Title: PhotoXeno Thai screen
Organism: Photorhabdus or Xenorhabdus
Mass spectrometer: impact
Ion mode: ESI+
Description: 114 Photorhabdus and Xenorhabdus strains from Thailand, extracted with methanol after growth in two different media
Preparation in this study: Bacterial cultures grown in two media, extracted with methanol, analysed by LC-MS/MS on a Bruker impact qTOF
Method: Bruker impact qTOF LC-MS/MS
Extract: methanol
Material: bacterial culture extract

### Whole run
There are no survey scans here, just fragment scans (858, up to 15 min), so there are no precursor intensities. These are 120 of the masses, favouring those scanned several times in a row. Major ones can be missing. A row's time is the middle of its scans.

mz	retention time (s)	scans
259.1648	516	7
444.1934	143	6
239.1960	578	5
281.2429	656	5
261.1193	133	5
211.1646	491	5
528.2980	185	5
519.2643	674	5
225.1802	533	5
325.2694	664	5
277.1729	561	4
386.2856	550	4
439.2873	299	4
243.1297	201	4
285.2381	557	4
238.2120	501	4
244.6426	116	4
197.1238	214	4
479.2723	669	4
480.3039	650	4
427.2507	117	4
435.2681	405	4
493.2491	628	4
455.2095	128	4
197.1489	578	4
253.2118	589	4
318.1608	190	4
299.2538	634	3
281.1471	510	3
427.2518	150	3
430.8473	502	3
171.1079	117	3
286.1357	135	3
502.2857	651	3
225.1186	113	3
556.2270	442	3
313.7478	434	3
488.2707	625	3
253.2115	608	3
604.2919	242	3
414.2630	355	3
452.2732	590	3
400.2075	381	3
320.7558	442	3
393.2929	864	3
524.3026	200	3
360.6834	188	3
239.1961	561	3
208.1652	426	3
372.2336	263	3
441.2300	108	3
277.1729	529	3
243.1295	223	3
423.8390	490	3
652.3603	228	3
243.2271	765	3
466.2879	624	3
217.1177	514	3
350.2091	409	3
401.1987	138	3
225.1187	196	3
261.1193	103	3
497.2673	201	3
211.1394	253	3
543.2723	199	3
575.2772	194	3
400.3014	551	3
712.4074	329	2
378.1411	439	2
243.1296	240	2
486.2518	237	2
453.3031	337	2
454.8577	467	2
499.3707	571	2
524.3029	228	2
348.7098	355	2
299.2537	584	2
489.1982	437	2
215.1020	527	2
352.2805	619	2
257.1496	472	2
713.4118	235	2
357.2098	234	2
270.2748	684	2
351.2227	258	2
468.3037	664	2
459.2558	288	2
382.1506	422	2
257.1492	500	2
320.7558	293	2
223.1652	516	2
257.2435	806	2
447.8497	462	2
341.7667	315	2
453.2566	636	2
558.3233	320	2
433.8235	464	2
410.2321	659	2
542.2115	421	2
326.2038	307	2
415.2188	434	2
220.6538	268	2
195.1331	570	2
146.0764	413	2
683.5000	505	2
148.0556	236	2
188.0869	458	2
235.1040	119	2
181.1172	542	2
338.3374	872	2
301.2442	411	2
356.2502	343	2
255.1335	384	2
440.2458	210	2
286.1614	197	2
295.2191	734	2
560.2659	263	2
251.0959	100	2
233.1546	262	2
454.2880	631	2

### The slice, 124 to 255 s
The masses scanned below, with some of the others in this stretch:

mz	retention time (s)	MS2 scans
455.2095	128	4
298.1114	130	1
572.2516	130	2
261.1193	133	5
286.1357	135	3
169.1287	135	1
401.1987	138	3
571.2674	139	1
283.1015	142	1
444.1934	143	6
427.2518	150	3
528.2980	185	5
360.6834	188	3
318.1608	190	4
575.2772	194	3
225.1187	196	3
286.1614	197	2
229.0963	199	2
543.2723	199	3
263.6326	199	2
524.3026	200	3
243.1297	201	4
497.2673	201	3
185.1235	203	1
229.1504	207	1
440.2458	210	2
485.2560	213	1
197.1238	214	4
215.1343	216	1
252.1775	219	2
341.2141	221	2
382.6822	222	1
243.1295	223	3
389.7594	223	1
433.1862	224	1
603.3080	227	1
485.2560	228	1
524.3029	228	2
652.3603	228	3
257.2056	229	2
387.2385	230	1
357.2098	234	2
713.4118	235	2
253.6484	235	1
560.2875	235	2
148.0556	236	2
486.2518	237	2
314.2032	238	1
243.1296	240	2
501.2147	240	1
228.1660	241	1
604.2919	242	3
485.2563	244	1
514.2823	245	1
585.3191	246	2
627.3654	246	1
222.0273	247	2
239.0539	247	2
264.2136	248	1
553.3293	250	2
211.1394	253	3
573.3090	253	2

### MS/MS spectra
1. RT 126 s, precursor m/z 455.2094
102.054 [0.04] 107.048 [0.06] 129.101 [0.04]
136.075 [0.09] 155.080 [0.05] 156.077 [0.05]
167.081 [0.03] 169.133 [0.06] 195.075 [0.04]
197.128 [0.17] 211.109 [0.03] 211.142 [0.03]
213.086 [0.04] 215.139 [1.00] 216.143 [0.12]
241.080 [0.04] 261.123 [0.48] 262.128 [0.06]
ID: Ion C20H31N4O8+, likely [M+H]+ of C20H30N4O8; structure open. Confidence 0.86.
Assigned peaks:
- 215.139: C10H19N2O3+
- 213.086: C9H13N2O4+
- 197.128: C10H17N2O2+
- 169.133: C9H17N2O+
- 156.077: C6H10N3O2+
- 155.080: C7H11N2O2+
- 136.075: C8H10NO+
- 129.101: C6H13N2O+
- 107.048: C7H7O+
Possible structures for C20H30N4O8 [M+H]+ (probability):
- 0.13 CC(C)C(NC(=O)C1CCCN1C(=O)C(CCC(=O)O)NC(=O)C1CCC(=O)N1)C(=O)O (in silico)
- 0.87 something else

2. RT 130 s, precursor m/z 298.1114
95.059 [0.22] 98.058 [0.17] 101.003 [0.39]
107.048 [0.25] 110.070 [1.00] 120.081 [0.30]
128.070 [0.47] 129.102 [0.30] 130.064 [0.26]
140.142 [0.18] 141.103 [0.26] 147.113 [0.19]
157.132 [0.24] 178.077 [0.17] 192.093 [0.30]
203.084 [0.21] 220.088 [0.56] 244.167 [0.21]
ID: Low-mass fragments fit 140.142 C9H18N+.

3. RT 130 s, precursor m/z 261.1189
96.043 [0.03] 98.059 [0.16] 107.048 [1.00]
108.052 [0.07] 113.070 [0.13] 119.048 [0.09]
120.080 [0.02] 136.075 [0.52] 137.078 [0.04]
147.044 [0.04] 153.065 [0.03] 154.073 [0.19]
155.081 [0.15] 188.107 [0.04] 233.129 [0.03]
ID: [M+H]+ of C14H16N2O3; probably cyclo(tyrosyl-prolyl), O=C1NC(Cc2ccc(O)cc2)C(=O)N2CCCC12 or a near isomer. Confidence 0.87. Likely class: Carboxylic acids and derivatives.
Assigned peaks:
- 155.081: C7H11N2O2+
- 136.075: C8H10NO+
- 119.048: C8H7O+
- 113.070: C5H9N2O+
- 107.048: C7H7O+
- 98.059: C5H8NO+

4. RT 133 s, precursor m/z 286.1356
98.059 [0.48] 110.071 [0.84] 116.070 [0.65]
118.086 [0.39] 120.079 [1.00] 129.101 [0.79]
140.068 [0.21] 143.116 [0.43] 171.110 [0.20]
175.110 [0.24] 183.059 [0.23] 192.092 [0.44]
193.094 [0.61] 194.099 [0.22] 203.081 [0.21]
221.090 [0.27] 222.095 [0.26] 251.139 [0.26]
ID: Low-mass fragments fit 118.086 C5H12NO2+, 116.070 C5H10NO2+.

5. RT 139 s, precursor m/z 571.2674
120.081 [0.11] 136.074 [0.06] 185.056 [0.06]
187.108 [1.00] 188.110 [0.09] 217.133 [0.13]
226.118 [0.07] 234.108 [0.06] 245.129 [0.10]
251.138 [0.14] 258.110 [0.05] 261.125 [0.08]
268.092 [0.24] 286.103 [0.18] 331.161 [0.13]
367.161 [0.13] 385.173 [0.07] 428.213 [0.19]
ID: Best ion formula, uncertain: C24H39N6O10+. This scan alone may not settle the call. Confidence 0.60.
Assigned peaks:
- 258.110: C15H16NO3+
- 251.138: C13H19N2O3+
- 234.108: C8H16N3O5+
- 226.118: C10H16N3O3+
- 217.133: C13H17N2O+
- 187.108: C8H15N2O3+
- 136.074: C8H10NO+
- 120.081: C8H10N+

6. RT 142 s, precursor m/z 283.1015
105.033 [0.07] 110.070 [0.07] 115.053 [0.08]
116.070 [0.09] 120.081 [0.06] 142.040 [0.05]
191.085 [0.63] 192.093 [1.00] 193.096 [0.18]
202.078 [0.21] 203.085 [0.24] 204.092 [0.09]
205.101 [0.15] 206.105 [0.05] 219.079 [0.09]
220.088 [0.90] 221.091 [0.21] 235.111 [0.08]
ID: Composition C14H16N2NaO3+; not identified further. This ion alone may not settle the call. Some main peaks are unassigned, so the spectrum may be mixed.

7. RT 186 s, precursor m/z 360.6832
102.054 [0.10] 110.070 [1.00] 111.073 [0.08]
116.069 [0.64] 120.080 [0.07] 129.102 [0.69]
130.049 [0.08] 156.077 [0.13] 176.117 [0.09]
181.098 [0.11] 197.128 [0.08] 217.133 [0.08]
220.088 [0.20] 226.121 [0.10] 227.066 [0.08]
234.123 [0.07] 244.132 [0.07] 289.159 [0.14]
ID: Low-mass fragments fit 116.069 C5H10NO2+, 102.054 C4H8NO2+.

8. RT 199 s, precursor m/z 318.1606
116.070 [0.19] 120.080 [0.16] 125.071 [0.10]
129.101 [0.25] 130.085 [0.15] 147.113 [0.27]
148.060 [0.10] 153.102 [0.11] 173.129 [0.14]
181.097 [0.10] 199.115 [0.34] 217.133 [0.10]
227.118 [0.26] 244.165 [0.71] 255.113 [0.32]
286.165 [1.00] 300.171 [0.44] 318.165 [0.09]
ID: Best ion formula, uncertain: C13H24N3O6+. The call may need more than this one scan.

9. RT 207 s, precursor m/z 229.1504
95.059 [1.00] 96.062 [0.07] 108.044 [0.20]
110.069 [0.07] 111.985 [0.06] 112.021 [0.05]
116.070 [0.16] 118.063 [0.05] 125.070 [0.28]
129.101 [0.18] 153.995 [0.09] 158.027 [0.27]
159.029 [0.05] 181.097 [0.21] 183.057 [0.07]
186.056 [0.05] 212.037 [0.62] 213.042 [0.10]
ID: Best ion formula, uncertain: C11H21N2O3+. Confidence 0.70.
Assigned peaks:
- 181.097: C9H13N2O2+
- 129.101: C6H13N2O+
- 125.070: C6H9N2O+
- 118.063: C8H8N+
- 116.070: C5H10NO2+
- 108.044: C6H6NO+
- 95.059: C5H7N2+

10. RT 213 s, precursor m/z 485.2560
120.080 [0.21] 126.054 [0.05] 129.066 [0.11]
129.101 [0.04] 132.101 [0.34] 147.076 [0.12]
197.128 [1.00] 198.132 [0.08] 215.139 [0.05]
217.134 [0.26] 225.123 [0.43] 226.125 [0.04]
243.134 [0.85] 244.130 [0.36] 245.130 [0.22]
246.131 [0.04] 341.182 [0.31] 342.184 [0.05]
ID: Best ion formula, uncertain: C22H37N4O8+. Confidence 0.63.
Assigned peaks:
- 225.123: C11H17N2O3+
- 217.134: C13H17N2O+
- 215.139: C10H19N2O3+
- 197.128: C10H17N2O2+
- 147.076: C5H11N2O3+
- 132.101: C6H14NO2+
- 129.101: C6H13N2O+
- 129.066: C5H9N2O2+
- 126.054: C6H8NO2+
- 120.080: C8H10N+

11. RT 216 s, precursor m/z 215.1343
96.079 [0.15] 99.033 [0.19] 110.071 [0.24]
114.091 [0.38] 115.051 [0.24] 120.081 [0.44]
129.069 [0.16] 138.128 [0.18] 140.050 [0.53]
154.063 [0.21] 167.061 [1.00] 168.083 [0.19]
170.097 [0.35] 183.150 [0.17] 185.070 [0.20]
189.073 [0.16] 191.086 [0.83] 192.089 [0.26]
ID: Low-mass fragments fit 138.128 C9H16N+.

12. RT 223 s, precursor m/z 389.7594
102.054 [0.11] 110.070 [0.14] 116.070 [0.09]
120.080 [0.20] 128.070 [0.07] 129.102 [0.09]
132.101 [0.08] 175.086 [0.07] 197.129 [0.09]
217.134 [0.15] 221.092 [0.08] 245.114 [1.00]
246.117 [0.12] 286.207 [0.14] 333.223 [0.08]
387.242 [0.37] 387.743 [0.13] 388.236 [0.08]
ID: Low-mass fragments fit 116.070 C5H10NO2+, 102.054 C4H8NO2+.

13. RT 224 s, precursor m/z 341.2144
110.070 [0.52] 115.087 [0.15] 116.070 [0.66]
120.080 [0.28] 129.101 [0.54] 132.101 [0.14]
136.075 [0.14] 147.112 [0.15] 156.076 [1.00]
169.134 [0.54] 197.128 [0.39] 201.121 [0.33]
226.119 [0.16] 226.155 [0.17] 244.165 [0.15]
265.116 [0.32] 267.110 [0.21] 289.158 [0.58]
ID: Best ion formula, uncertain: C16H29N4O4+. Confidence 0.56.
Assigned peaks:
- 244.165: C11H22N3O3+
- 226.155: C11H20N3O2+
- 201.121: C9H17N2O3+
- 197.128: C10H17N2O2+
- 169.134: C9H17N2O+
- 156.076: C6H10N3O2+
- 147.112: C6H15N2O2+
- 136.075: C8H10NO+
- 132.101: C6H14NO2+
- 129.101: C6H13N2O+
- 120.080: C8H10N+
- 116.070: C5H10NO2+
- 115.087: C5H11N2O+
- 110.070: C5H8N3+
Possible structures for C16H28N4O4 [M+H]+ (probability):
- 0.19 Pro-Lys-Pro, NCCCCC(NC(=O)C1CCCN1)C(=O)N1CCCC1C(=O)O
- 0.04 prolylprolyllysine, NCCCCC(NC(=O)C1CCCN1C(=O)C1CCCN1)C(=O)O
- 0.77 something else

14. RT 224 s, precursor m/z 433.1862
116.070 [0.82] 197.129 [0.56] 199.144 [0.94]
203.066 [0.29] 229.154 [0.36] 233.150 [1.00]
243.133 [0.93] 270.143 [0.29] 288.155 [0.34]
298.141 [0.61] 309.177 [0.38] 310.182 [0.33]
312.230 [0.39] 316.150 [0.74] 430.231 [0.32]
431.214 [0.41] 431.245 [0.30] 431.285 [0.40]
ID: Low-mass fragments fit 116.070 C5H10NO2+.

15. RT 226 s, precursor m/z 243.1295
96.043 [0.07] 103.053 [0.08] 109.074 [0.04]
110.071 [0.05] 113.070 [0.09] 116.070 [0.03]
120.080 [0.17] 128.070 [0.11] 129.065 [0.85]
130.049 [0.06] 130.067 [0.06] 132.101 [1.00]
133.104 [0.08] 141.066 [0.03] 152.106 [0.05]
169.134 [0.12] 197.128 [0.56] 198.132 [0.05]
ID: Ion C11H19N2O4+, likely [M+H]+ of C11H18N2O4; structure open. Confidence 0.88. Likely class: Carboxylic acids and derivatives.
Assigned peaks:
- 197.128: C10H17N2O2+
- 169.134: C9H17N2O+
- 152.106: C9H14NO+
- 132.101: C6H14NO2+
- 130.049: C5H8NO3+
- 129.065: C5H9N2O2+
- 128.070: C6H10NO2+
- 120.080: C8H10N+
- 113.070: C5H9N2O+
- 109.074: C6H9N2+
- 103.053: C8H7+
- 96.043: C5H6NO+

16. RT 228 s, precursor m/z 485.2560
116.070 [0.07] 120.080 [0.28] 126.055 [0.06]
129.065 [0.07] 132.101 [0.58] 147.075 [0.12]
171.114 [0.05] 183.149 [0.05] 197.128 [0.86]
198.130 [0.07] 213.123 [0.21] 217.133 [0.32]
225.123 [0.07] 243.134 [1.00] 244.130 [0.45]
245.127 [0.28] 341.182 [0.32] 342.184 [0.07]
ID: Best ion formula, uncertain: C22H37N4O8+. This ion alone may not settle the call. Confidence 0.56.
Assigned peaks:
- 245.127: C14H17N2O2+
- 217.133: C13H17N2O+
- 213.123: C10H17N2O3+
- 197.128: C10H17N2O2+
- 183.149: C10H19N2O+
- 171.114: C8H15N2O2+
- 147.075: C5H11N2O3+
- 132.101: C6H14NO2+
- 129.065: C5H9N2O2+
- 126.055: C6H8NO2+
- 120.080: C8H10N+
- 116.070: C5H10NO2+

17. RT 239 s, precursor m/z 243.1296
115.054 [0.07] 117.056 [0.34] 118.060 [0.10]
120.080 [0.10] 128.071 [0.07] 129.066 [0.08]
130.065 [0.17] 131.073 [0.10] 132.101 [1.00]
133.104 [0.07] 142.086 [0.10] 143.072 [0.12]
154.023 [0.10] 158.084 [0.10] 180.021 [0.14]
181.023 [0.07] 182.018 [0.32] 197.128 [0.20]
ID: Best ion formula, uncertain: C11H19N2O4+. This scan alone may not settle the call. Confidence 0.82.
Assigned peaks:
- 197.128: C10H17N2O2+
- 142.086: C7H12NO2+
- 132.101: C6H14NO2+
- 130.065: C9H8N+
- 129.066: C5H9N2O2+
- 128.071: C6H10NO2+
- 120.080: C8H10N+
- 115.054: C9H7+
Possible structures for C11H18N2O4 [M+H]+ (probability):
- 0.08 Pyroglutamylleucine, CC(C)CC(NC(=O)C1CCC(=O)N1)C(=O)O
- 0.04 CC(C)CC1NC(=O)C(CCC(=O)O)NC1=O
- 0.88 something else

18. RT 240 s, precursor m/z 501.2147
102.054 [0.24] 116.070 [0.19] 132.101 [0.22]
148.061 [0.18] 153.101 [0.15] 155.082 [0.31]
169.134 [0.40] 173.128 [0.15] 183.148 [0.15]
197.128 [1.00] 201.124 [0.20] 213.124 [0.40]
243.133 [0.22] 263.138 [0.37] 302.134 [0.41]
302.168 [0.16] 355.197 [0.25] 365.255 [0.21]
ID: Low-mass fragments fit 116.070 C5H10NO2+, 102.054 C4H8NO2+.

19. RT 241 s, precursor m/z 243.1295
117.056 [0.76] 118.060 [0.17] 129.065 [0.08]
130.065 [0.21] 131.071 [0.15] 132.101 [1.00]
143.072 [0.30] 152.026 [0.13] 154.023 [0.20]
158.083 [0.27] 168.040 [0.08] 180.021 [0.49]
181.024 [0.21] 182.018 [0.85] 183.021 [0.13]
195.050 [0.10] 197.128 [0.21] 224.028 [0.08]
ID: Best ion formula, uncertain: C11H19N2O4+. The call may need more than this one scan. Confidence 0.55.
Assigned peaks:
- 197.128: C10H17N2O2+
- 132.101: C6H14NO2+
- 130.065: C9H8N+
- 129.065: C5H9N2O2+
Possible structures for C11H18N2O4 [M+H]+ (probability):
- 0.07 CC(C)CC1NC(=O)C(CCC(=O)O)NC1=O
- 0.03 CC(CC1NC(=O)C(C(C)C)NC1=O)C(=O)O (in silico)
- 0.90 something else

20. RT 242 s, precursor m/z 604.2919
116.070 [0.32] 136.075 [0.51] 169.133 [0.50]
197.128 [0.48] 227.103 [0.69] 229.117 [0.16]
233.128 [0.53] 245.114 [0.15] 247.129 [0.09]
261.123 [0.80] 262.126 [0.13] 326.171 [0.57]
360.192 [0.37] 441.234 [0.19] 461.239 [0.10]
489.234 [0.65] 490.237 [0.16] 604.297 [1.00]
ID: [M+H]+ of C29H41N5O9; probably beta-casochemotide-1, CC(C)C(NC(=O)C1CCCN1C(=O)C(N)Cc1ccc(O)cc1)C(=O)NC(CCC(=O)O)C(=O)N1CCCC1C(=O)O or a near isomer. Confidence 0.74. Likely class: Polypeptides.
Assigned peaks:
- 604.297: C29H42N5O9+ precursor
- 489.234: C24H33N4O7+
- 229.117: C10H17N2O4+
- 197.128: C10H17N2O2+
- 169.133: C9H17N2O+
- 136.075: C8H10NO+
- 116.070: C5H10NO2+

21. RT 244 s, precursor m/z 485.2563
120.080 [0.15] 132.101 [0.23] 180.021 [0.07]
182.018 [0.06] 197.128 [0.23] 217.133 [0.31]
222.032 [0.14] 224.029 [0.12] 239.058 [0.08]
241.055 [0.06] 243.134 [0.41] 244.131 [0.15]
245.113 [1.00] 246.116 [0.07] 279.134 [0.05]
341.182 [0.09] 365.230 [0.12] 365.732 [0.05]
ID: Best ion formula, uncertain: C22H37N4O8+. The call may need more than this one scan. Confidence 0.55.
Assigned peaks:
- 244.131: C15H18NO2+
- 241.055: C8H9N4O5+
- 224.029: C8H6N3O5+
- 217.133: C13H17N2O+
- 197.128: C10H17N2O2+
- 182.018: C6H4N3O4+
- 132.101: C6H14NO2+
- 120.080: C8H10N+

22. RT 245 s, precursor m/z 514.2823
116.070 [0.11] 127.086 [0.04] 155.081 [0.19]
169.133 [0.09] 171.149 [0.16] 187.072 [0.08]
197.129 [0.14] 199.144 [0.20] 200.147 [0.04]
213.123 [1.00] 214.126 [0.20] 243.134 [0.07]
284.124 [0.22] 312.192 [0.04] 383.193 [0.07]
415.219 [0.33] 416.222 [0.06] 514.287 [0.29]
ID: Ion C23H40N5O8+, likely [M+H]+ of C23H39N5O8; structure open. Confidence 0.76.
Assigned peaks:
- 514.287: C23H40N5O8+ precursor
- 415.219: C18H31N4O7+
- 284.124: C12H18N3O5+
- 213.123: C10H17N2O3+
- 199.144: C10H19N2O2+
- 197.129: C10H17N2O2+
- 187.072: C7H11N2O4+
- 171.149: C9H19N2O+
- 169.133: C9H17N2O+
- 155.081: C7H11N2O2+
- 127.086: C6H11N2O+
- 116.070: C5H10NO2+

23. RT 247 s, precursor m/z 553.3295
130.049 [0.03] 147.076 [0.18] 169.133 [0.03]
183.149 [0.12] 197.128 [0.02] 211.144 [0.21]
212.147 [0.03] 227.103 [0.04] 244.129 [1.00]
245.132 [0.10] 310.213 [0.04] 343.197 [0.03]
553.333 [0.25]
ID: Tentatively CC(C)CC(N)C(=O)N1CCCC1C(=O)NC(C(=O)N1CCCC1C(=O)NC(CCC(N)=O)C(=O)O)C(C)C or a related isomer (C26H44N6O7, [M+H]+). Confidence 0.54.
Assigned peaks:
- 553.333: C26H45N6O7+ precursor
- 244.129: C10H18N3O4+
- 211.144: C11H19N2O2+
- 183.149: C10H19N2O+
- 147.076: C5H11N2O3+

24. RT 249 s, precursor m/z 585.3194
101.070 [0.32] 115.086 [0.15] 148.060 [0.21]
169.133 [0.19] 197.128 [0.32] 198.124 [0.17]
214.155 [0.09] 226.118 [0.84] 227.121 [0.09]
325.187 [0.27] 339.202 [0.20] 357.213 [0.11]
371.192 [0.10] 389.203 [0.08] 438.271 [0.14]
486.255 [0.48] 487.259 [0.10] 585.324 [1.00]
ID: Tentatively CC(C)CC(NC(=O)C(CCC(N)=O)NC(=O)C1CCCN1C(=O)C(N)C(C)C)C(=O)NC(CCC(=O)O)C(=O)O or a related isomer (C26H44N6O9, [M+H]+). Confidence 0.52. Likely class: Polypeptides.
Assigned peaks:
- 585.324: C26H45N6O9+ precursor
- 486.255: C21H36N5O8+
- 371.192: C16H27N4O6+
- 226.118: C10H16N3O3+
- 214.155: C10H20N3O2+
- 197.128: C10H17N2O2+
- 169.133: C9H17N2O+
- 115.086: C5H11N2O+
- 101.070: C4H9N2O+
Possible structures for C26H44N6O9 [M+H]+ (probability):
- 0.22 CC(C)CC(NC(=O)C(CCC(N)=O)NC(=O)C1CCCN1C(=O)C(N)C(C)C)C(=O)NC(CCC(=O)O)C(=O)O
- 0.04 CCC(C)C(NC(=O)C(CCC(N)=O)NC(=O)C1CCCN1C(=O)C(N)C(C)C)C(=O)NC(CCC(=O)O)C(=O)O (in silico)
- 0.74 something else

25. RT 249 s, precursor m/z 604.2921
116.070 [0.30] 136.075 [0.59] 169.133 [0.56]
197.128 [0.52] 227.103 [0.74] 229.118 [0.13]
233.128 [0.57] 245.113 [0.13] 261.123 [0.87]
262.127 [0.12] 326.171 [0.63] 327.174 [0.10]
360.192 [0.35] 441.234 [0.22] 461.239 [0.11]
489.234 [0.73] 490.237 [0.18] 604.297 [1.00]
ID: [M+H]+ of C29H41N5O9; probably beta-casochemotide-1, CC(C)C(NC(=O)C1CCCN1C(=O)C(N)Cc1ccc(O)cc1)C(=O)NC(CCC(=O)O)C(=O)N1CCCC1C(=O)O or a near isomer. Confidence 0.74.
Assigned peaks:
- 604.297: C29H42N5O9+ precursor
- 489.234: C24H33N4O7+
- 233.128: C13H17N2O2+
- 229.118: C10H17N2O4+
- 227.103: C10H15N2O4+
- 197.128: C10H17N2O2+
- 169.133: C9H17N2O+
- 136.075: C8H10NO+
- 116.070: C5H10NO2+

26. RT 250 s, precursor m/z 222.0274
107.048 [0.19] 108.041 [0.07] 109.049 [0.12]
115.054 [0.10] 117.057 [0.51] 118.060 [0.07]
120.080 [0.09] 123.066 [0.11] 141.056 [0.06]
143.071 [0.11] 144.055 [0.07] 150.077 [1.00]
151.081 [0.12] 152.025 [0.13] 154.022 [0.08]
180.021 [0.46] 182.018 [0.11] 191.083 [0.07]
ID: Best ion formula, uncertain: C11H9ClNO2+. This ion alone may not settle the call. Some main peaks are unassigned, so the spectrum may be mixed.

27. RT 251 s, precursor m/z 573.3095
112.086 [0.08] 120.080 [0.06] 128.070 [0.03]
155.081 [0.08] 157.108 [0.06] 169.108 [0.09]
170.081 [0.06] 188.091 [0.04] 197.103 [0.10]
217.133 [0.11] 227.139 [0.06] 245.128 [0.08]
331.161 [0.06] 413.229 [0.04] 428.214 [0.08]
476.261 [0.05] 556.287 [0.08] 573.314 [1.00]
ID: Tentatively NC(N)=NCCCC(N)C(=O)NCC(=O)N1CCCC1C(=O)NC(Cc1ccccc1)C(=O)N1CCCC1C(=O)O or a related isomer (C27H40N8O6, [M+H]+). Confidence 0.50. Likely class: Polypeptides.
Assigned peaks:
- 573.314: C27H41N8O6+ precursor
- 556.287: C27H38N7O6+
- 476.261: C22H34N7O5+
- 227.139: C11H19N2O3+
- 217.133: C13H17N2O+
- 170.081: C8H12NO3+
- 169.108: C7H13N4O+
- 157.108: C6H13N4O+
- 155.081: C7H11N2O2+
- 128.070: C6H10NO2+
- 120.080: C8H10N+
- 112.086: C5H10N3+
Possible structures for C27H40N8O6 [M+H]+ (probability):
- 0.10 NC(N)=NCCCC(N)C(=O)NCC(=O)N1CCCC1C(=O)NC(Cc1ccccc1)C(=O)N1CCCC1C(=O)O
- 0.90 something else

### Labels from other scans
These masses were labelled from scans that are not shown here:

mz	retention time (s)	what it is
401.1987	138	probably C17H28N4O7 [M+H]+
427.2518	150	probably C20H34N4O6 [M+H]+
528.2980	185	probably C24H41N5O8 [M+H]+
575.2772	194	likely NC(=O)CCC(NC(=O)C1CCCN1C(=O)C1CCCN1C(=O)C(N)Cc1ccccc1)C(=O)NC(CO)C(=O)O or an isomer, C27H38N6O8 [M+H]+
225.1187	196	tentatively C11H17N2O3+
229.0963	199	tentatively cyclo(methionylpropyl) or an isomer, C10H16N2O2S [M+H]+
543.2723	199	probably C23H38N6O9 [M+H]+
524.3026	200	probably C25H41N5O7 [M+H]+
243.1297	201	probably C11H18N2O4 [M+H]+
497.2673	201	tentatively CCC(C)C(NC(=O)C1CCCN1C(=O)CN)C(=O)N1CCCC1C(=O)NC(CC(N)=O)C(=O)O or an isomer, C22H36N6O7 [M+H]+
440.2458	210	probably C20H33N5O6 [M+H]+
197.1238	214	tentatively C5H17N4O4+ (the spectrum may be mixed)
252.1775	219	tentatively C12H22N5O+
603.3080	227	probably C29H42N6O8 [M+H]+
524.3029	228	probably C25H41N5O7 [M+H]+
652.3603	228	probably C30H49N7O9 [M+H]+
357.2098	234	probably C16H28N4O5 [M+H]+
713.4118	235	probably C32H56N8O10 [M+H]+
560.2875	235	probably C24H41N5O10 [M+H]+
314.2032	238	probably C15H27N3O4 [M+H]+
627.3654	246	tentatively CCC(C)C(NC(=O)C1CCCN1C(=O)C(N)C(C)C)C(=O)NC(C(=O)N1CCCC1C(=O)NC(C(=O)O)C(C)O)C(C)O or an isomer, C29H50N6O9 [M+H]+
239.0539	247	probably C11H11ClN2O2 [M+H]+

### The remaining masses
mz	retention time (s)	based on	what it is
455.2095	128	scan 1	probably C20H30N4O8 [M+H]+
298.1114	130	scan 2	unknown
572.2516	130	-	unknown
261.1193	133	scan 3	likely cyclo(tyrosyl-prolyl) or an isomer, C14H16N2O3 [M+H]+
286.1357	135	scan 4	unknown
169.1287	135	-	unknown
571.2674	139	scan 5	tentatively C24H39N6O10+
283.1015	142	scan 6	probably C14H16N2NaO3+ (the spectrum may be mixed)
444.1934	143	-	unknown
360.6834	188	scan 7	unknown
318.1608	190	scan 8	tentatively C13H24N3O6+
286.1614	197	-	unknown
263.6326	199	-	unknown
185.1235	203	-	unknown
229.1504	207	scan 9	tentatively C11H21N2O3+
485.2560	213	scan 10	tentatively C22H37N4O8+
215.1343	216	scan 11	unknown
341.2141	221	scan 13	tentatively C16H29N4O4+
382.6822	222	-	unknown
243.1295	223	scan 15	probably C11H18N2O4 [M+H]+
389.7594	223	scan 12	unknown
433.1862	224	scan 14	unknown
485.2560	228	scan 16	tentatively C22H37N4O8+
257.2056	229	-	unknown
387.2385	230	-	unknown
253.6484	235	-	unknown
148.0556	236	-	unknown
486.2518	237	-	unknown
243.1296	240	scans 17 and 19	tentatively C11H19N2O4+
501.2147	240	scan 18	unknown
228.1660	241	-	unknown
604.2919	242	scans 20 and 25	likely beta-casochemotide-1 or an isomer, C29H41N5O9 [M+H]+
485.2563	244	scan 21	tentatively C22H37N4O8+
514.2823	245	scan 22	probably C23H39N5O8 [M+H]+
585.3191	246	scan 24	tentatively CC(C)CC(NC(=O)C(CCC(N)=O)NC(=O)C1CCCN1C(=O)C(N)C(C)C)C(=O)NC(CCC(=O)O)C(=O)O or an isomer, C26H44N6O9 [M+H]+
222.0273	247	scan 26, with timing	probably [M+H-NH3]+ of the molecule that gives 239.0539 (C11H11ClN2O2)
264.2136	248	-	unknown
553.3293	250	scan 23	tentatively CC(C)CC(N)C(=O)N1CCCC1C(=O)NC(C(=O)N1CCCC1C(=O)NC(CCC(N)=O)C(=O)O)C(C)C or an isomer, C26H44N6O7 [M+H]+
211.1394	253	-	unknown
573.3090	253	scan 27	tentatively NC(N)=NCCCC(N)C(=O)NCC(=O)N1CCCC1C(=O)NC(Cc1ccccc1)C(=O)N1CCCC1C(=O)O or an isomer, C27H40N8O6 [M+H]+

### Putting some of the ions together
- At 247 s, 2 masses probably come from one molecule, C11H11ClN2O2: 239.0539 [M+H]+ and 222.0273 [M+H-NH3]+.